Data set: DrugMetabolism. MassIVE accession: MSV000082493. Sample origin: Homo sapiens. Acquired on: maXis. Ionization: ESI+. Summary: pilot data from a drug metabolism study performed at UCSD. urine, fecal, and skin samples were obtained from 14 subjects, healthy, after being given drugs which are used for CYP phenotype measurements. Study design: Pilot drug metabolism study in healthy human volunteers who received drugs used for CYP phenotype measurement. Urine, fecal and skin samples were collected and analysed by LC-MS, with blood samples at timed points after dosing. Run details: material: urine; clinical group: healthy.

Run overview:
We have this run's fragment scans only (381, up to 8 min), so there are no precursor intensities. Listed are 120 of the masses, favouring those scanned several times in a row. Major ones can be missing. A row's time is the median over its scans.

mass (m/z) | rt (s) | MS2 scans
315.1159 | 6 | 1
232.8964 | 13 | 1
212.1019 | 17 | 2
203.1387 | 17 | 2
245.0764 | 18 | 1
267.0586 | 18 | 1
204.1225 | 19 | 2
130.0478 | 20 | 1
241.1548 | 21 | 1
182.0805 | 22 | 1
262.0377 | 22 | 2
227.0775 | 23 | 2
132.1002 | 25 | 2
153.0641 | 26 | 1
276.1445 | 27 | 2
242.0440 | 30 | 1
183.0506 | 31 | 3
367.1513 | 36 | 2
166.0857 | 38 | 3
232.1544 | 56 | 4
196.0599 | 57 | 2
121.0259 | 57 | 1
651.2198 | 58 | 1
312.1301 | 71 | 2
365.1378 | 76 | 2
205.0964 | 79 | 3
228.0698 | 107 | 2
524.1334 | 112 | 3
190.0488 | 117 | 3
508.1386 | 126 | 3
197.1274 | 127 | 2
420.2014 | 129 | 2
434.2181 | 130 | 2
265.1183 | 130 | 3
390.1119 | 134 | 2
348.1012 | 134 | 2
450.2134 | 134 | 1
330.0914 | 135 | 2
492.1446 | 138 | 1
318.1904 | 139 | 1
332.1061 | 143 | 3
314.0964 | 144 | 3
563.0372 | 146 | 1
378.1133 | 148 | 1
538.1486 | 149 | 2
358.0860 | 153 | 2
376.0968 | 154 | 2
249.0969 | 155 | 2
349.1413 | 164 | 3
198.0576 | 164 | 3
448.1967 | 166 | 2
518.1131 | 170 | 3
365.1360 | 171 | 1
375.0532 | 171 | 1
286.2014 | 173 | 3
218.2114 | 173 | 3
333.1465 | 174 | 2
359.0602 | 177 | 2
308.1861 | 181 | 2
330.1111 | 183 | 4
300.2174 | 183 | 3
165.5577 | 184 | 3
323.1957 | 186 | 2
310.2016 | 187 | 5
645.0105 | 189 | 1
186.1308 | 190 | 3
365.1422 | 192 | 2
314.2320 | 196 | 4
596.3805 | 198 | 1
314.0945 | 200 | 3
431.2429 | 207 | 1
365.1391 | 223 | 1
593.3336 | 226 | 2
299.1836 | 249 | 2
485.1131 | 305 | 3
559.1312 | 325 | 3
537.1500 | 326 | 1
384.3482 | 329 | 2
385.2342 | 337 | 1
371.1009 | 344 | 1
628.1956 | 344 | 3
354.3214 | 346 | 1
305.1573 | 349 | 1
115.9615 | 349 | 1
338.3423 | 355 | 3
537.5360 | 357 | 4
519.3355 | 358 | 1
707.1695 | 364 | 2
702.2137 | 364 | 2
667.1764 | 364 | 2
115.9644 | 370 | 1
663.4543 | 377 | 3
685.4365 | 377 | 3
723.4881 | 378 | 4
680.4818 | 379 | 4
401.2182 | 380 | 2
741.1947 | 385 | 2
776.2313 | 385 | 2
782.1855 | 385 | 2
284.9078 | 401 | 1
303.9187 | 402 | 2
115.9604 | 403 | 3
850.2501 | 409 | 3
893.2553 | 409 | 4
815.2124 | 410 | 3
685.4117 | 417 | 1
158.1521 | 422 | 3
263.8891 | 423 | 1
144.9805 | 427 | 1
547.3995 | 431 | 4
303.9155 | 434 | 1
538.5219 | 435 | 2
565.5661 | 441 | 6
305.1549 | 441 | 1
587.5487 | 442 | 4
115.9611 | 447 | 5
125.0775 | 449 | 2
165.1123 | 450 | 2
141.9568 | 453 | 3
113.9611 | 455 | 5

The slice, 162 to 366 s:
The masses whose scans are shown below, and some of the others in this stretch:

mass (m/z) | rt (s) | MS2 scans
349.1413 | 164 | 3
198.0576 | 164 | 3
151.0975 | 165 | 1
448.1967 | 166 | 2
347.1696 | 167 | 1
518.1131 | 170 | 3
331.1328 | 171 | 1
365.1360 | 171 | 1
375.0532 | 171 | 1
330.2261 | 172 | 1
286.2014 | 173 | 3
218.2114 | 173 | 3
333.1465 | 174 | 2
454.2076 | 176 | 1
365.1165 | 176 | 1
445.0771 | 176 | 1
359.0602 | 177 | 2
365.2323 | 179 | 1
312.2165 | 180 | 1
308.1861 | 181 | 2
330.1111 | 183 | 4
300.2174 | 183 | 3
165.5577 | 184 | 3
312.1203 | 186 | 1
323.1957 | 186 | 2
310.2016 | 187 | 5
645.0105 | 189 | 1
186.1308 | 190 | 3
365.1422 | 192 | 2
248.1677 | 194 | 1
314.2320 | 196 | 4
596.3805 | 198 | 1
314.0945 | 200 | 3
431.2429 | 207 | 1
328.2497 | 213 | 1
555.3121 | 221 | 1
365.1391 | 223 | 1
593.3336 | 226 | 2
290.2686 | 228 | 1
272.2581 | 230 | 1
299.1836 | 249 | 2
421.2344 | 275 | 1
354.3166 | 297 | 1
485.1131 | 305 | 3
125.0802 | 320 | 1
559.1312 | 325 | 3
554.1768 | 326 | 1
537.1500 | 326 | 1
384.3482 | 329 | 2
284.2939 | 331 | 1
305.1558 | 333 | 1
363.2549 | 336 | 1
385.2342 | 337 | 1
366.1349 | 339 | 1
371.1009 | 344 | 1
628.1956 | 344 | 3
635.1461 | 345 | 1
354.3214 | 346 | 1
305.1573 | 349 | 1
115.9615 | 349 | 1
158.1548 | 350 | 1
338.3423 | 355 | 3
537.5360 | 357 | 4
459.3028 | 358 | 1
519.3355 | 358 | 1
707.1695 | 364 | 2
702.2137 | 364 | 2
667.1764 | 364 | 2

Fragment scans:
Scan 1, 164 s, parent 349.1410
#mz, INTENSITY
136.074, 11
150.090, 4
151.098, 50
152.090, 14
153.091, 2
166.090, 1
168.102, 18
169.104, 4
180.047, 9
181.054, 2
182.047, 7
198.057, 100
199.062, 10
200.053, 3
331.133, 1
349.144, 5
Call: Ion formula probably C20H22NaO4+. Another ion of the same compound would help confirm this. Much of the strong signal is not assigned to this ion.

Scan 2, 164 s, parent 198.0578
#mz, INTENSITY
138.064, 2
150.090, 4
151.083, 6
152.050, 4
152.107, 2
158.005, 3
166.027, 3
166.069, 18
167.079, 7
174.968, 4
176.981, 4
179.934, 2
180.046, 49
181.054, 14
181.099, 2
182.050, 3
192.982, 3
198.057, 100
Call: C9H12NO2S+; most likely C9H11NO2S as [M+H]+. No structure assigned. This scan alone may not settle the call. Confidence 0.78.
Peak formulas, by exact mass:
150.090 C9H12NO+ loss of OS
180.046 C9H10NOS+ loss of H2O
198.057 C9H12NO2S+ precursor

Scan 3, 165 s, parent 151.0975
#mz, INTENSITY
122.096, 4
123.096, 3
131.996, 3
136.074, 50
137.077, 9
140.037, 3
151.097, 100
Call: Ion formula probably C7H11N4+. Confidence 0.63.

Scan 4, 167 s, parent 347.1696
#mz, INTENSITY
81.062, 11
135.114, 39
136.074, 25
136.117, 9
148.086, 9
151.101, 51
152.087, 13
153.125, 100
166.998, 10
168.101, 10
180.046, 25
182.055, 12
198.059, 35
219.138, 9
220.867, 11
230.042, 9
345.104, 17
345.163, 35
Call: Ion formula probably C16H27O8+. This scan alone may not settle the call. Much of the strong signal is not assigned to this ion.

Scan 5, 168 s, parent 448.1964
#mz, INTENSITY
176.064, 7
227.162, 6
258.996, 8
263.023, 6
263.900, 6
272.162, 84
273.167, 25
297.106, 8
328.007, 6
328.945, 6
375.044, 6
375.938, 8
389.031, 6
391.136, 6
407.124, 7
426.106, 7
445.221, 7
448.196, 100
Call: C23H30NO8+; most likely C23H29NO8 as [M+H]+. No structure assigned. This scan alone may not settle the call. Confidence 0.79.
Peak formulas, by exact mass:
227.162 C13H23O3+
272.162 C17H22NO2+
391.136 C20H23O8+ loss of C3H7N
448.196 C23H30NO8+ precursor

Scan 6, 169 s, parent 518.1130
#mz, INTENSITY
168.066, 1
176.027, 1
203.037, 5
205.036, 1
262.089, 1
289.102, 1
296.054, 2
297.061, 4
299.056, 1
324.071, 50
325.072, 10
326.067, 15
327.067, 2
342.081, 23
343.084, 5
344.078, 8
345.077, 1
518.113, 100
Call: Ion formula C24H22ClFN3O7+; adduct and structure open.

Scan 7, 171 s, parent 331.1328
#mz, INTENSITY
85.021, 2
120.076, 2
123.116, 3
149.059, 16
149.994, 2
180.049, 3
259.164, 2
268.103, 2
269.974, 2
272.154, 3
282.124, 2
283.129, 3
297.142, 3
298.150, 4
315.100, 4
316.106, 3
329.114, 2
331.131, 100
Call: Mass differences fit H2S to 297.142, CH4S to 283.129. No confident formula. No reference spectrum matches.

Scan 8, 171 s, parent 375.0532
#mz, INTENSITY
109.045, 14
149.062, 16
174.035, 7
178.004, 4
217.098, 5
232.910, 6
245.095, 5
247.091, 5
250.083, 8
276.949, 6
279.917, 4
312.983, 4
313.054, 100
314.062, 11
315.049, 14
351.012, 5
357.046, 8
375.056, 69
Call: C18H13ClFN2O4+; most likely C18H12ClFN2O4 as [M+H]+. No structure assigned. Confidence 0.84.
Structure candidates for C18H12ClFN2O4 [M+H]+, most likely first:
14% O=C(c1ccccc1F)c1cc(Cl)ccc1-n1c(C(=O)O)cnc1CO (in silico)
3% O=C(O)C(C(=O)O)C1=Nc2ccc(Cl)cc2C(c2ccccc2F)=NC1
83% not listed
Peak formulas, by exact mass:
109.045 C7H6F+
174.035 C10H5FNO+
250.083 C16H12NO2+
313.054 C17H11ClFN2O+ loss of CH2O3
315.049 C16H12ClN2O3+ loss of C2HFO
357.046 C18H11ClFN2O3+ loss of H2O
375.056 C18H13ClFN2O4+ precursor

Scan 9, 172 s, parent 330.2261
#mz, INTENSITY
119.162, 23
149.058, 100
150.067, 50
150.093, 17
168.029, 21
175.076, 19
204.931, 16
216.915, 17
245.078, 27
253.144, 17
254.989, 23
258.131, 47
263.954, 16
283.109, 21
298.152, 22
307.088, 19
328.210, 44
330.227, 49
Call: Ion formula C17H32NO5+; adduct and structure open. This scan alone may not settle the call.

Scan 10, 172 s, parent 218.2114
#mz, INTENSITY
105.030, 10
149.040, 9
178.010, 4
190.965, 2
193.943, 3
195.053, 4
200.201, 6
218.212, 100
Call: Ion formula probably C12H28NO2+. This scan alone may not settle the call.

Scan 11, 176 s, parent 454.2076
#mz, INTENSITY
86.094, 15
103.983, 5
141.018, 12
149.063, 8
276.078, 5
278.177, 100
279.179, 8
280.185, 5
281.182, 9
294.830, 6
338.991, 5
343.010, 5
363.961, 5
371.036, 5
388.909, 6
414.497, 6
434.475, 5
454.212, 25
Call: Ion formula C22H32NO9+; adduct and structure open. This scan alone may not settle the call.

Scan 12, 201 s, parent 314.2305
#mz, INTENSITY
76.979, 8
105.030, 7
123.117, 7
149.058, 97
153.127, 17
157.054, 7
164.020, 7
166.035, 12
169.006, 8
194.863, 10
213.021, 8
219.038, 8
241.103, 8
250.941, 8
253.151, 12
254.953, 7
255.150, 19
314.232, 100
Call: Ion formula probably C17H32NO4+. Confidence 0.89. Class: Fatty Acyls. This scan alone may not settle the call.
Peak formulas, by exact mass:
123.117 C9H15+
149.058 C9H9O2+
153.127 C10H17O+
314.232 C17H32NO4+ precursor

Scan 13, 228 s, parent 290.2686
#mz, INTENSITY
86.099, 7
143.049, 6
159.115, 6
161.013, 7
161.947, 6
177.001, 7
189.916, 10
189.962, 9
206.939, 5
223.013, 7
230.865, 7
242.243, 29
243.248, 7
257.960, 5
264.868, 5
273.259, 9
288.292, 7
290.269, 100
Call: Ion formula probably C16H36NO3+. This scan alone may not settle the call.

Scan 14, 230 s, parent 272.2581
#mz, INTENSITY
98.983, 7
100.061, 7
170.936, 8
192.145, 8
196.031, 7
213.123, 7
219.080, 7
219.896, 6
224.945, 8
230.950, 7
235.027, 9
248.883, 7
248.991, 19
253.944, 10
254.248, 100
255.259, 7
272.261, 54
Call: Mass differences fit H2O to 254.248. Tentative formulas, best first: C16H34NO2+ 0.46. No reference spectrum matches.

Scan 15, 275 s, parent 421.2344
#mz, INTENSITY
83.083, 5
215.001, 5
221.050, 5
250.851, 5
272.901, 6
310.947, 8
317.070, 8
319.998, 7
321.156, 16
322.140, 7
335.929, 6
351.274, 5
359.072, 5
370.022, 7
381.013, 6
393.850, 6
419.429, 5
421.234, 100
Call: Ion formula probably C18H39NaO7P+. This scan alone may not settle the call.

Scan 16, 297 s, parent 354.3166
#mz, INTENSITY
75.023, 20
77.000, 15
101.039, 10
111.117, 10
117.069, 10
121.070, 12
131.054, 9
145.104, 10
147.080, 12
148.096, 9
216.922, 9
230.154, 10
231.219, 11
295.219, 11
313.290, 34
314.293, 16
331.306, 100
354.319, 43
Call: Fragments with one fitting formula: 148.096 C6H14NO3+, 111.117 C8H15+, 101.039 C8H5+. No confident formula. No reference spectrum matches.

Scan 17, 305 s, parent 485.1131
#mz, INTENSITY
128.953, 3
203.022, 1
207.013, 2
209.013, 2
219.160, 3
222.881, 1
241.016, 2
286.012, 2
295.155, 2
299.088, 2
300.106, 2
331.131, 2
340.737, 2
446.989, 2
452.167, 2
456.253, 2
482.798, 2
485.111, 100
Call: Ion formula probably C23H21F3N2NaO3S+. Another ion of the same compound would help confirm this.

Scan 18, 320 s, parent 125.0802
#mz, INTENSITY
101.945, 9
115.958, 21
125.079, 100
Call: Reads as inorganic or metal-containing ion. This scan alone may not settle the call. Confidence 0.77.

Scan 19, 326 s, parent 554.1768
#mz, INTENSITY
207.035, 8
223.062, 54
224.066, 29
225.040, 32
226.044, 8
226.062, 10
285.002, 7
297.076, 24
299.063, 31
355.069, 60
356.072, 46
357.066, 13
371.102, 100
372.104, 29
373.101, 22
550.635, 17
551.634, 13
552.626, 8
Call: Reads as siloxane background ion. This scan alone may not settle the call. Confidence 0.91.

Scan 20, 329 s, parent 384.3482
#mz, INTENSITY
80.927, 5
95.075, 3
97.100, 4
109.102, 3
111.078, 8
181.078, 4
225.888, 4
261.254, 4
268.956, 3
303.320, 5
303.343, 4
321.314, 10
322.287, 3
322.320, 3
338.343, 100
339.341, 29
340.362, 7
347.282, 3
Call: Ion formula probably C23H46NO3+. This scan alone may not settle the call. Confidence 0.90.
Peak formulas, by exact mass:
111.078 C7H11O+
321.314 C22H41O+ loss of CH5NO2
338.343 C22H44NO+ loss of CH2O2

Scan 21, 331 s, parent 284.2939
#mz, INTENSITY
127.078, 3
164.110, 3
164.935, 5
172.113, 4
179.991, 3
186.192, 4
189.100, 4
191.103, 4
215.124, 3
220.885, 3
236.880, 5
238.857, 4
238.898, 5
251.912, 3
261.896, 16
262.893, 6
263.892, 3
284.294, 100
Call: Ion formula C18H38NO+; adduct and structure open. This scan alone may not settle the call.

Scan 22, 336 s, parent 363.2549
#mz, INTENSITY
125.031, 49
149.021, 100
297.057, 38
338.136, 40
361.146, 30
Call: Ion formula probably C22H35O4+. This scan alone may not settle the call. Much of the strong signal is not assigned to this ion.

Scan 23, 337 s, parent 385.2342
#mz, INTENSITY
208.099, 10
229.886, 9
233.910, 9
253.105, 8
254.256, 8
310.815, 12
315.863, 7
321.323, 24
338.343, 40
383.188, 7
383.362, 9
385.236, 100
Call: Ion formula C22H34NaO4+; adduct and structure open. Another ion of the same compound would help confirm this.

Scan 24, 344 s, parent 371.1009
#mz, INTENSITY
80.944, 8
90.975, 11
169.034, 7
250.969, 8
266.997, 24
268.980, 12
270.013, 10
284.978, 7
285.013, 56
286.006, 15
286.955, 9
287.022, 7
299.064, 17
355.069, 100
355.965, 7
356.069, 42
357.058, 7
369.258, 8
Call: Reads as siloxane background ion. Confidence 0.95.

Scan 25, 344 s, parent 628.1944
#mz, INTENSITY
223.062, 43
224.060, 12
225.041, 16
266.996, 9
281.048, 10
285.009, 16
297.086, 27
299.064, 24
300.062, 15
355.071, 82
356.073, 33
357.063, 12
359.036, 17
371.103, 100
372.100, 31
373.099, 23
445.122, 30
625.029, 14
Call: Reads as siloxane background ion. Confidence 0.95.

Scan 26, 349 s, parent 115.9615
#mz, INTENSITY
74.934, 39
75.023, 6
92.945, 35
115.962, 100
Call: Reads as inorganic or metal-containing ion. Confidence 0.80.

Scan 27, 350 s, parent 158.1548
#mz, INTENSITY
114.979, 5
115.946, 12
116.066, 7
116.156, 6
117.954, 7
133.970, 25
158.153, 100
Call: Reads as inorganic or metal-containing ion. This scan alone may not settle the call. Confidence 0.73.

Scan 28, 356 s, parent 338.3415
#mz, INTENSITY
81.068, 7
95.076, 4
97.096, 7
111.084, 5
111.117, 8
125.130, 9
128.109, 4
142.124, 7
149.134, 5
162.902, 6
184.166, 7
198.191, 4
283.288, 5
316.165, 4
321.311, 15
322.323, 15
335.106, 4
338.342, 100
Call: A weak lead: FA 22:1 amide, C22H43NO, [M+H]+.

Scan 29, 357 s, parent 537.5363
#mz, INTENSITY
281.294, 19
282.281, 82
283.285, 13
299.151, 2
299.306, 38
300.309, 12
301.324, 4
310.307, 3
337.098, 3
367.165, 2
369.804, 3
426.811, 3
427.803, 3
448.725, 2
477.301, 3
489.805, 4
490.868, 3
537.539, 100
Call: [M+H]+ of C34H68N2O2; a weak lead is N-[2-(hexadecanoylamino)ethyl]hexadecanamide, CCCCCCCCCCCCCCCC(=O)NCCNC(=O)CCCCCCCCCCCCCCC or something close to it. Confidence 0.64. Class: Fatty Acyls.
Peak formulas, by exact mass:
281.294 C18H37N2+
282.281 C18H36NO+
299.306 C18H39N2O+
537.539 C34H69N2O2+ precursor

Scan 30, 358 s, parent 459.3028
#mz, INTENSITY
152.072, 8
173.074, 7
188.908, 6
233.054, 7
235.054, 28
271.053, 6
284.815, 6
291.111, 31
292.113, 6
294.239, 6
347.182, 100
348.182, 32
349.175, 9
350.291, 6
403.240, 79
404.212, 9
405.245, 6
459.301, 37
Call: C28H44O3P+; most likely C28H43O3P as [M+H]+. No structure assigned. This scan alone may not settle the call. Confidence 0.85.
Structure candidates for C28H43O3P [M+H]+, most likely first:
44% bis(2,4-ditert-butylphenyl) hydrogen phosphite, CC(C)(C)c1ccc(OP(O)Oc2ccc(C(C)(C)C)cc2C(C)(C)C)c(C(C)(C)C)c1
3% bis(3,5-ditert-butylphenyl) hydrogen phosphite, CC(C)(C)c1cc(OP(O)Oc2cc(C(C)(C)C)cc(C(C)(C)C)c2)cc(C(C)(C)C)c1
3% bis(3,4-ditert-butylphenyl) hydrogen phosphite, CC(C)(C)c1ccc(OP(O)Oc2ccc(C(C)(C)C)c(C(C)(C)C)c2)cc1C(C)(C)C
50% not listed
Peak formulas, by exact mass:
291.111 C16H20O3P+
403.240 C24H36O3P+ loss of C4H8
459.301 C28H44O3P+ precursor

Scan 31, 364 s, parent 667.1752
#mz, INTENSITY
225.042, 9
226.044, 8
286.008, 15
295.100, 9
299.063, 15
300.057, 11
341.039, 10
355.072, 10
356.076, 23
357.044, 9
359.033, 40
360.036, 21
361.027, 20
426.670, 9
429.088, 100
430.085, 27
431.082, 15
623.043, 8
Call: Reads as siloxane background ion. This scan alone may not settle the call. Confidence 0.93.

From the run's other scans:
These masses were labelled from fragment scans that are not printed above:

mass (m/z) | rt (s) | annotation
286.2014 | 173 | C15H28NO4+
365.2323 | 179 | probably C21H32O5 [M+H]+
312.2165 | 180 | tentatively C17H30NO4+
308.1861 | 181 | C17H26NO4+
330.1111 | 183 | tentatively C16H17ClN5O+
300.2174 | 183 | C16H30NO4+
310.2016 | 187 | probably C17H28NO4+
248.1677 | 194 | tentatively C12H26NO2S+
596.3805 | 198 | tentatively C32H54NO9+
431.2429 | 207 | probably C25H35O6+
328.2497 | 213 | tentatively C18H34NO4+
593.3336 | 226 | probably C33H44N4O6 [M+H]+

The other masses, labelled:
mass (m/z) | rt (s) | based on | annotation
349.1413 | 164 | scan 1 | tentatively C20H22NaO4+ (the spectrum may be mixed)
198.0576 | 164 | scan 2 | probably C9H11NO2S [M+H]+
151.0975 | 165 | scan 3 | tentatively C7H11N4+
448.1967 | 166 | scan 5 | probably C23H29NO8 [M+H]+
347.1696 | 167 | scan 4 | tentatively C16H27O8+ (the spectrum may be mixed)
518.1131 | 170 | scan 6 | probably C24H22ClFN3O7+
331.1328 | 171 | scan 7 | unknown
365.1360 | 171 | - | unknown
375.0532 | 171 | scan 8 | probably C18H12ClFN2O4 [M+H]+
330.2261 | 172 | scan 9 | probably C17H32NO5+
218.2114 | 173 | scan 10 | tentatively C12H28NO2+
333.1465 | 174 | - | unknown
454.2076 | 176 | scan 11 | probably C22H32NO9+
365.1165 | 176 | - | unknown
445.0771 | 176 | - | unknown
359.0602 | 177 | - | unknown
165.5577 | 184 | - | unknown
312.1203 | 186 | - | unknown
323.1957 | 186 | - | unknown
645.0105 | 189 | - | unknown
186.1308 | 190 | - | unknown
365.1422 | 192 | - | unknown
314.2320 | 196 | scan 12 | tentatively C17H32NO4+
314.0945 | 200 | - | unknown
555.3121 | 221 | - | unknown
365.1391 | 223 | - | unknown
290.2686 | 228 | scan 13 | tentatively C16H36NO3+
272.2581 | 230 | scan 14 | unknown
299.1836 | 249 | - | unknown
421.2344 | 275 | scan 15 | tentatively C18H39NaO7P+
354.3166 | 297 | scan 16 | unknown
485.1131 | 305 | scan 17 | tentatively C23H21F3N2NaO3S+
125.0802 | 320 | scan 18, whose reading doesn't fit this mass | unknown
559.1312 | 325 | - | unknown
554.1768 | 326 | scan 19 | probably a siloxane background ion
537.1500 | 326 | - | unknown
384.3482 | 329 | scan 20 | tentatively C23H46NO3+
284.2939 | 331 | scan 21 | probably C18H38NO+
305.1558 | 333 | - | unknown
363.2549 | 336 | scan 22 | tentatively C22H35O4+ (the spectrum may be mixed)
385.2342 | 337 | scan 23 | probably C22H34NaO4+
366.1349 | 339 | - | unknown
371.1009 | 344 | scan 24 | probably a siloxane background ion
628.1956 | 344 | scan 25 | probably a siloxane background ion
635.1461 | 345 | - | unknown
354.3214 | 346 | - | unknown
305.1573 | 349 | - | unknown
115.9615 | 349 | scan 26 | probably an inorganic or metal-containing ion
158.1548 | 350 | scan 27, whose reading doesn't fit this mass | unknown
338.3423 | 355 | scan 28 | tentatively FA 22:1 amide, C22H43NO [M+H]+, usually a lab contaminant
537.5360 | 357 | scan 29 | tentatively N-[2-(hexadecanoylamino)ethyl]hexadecanamide or an isomer, C34H68N2O2 [M+H]+, usually a lab contaminant
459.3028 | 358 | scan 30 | probably C28H43O3P [M+H]+
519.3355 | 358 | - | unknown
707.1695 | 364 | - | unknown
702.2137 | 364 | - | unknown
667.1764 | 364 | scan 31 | probably a siloxane background ion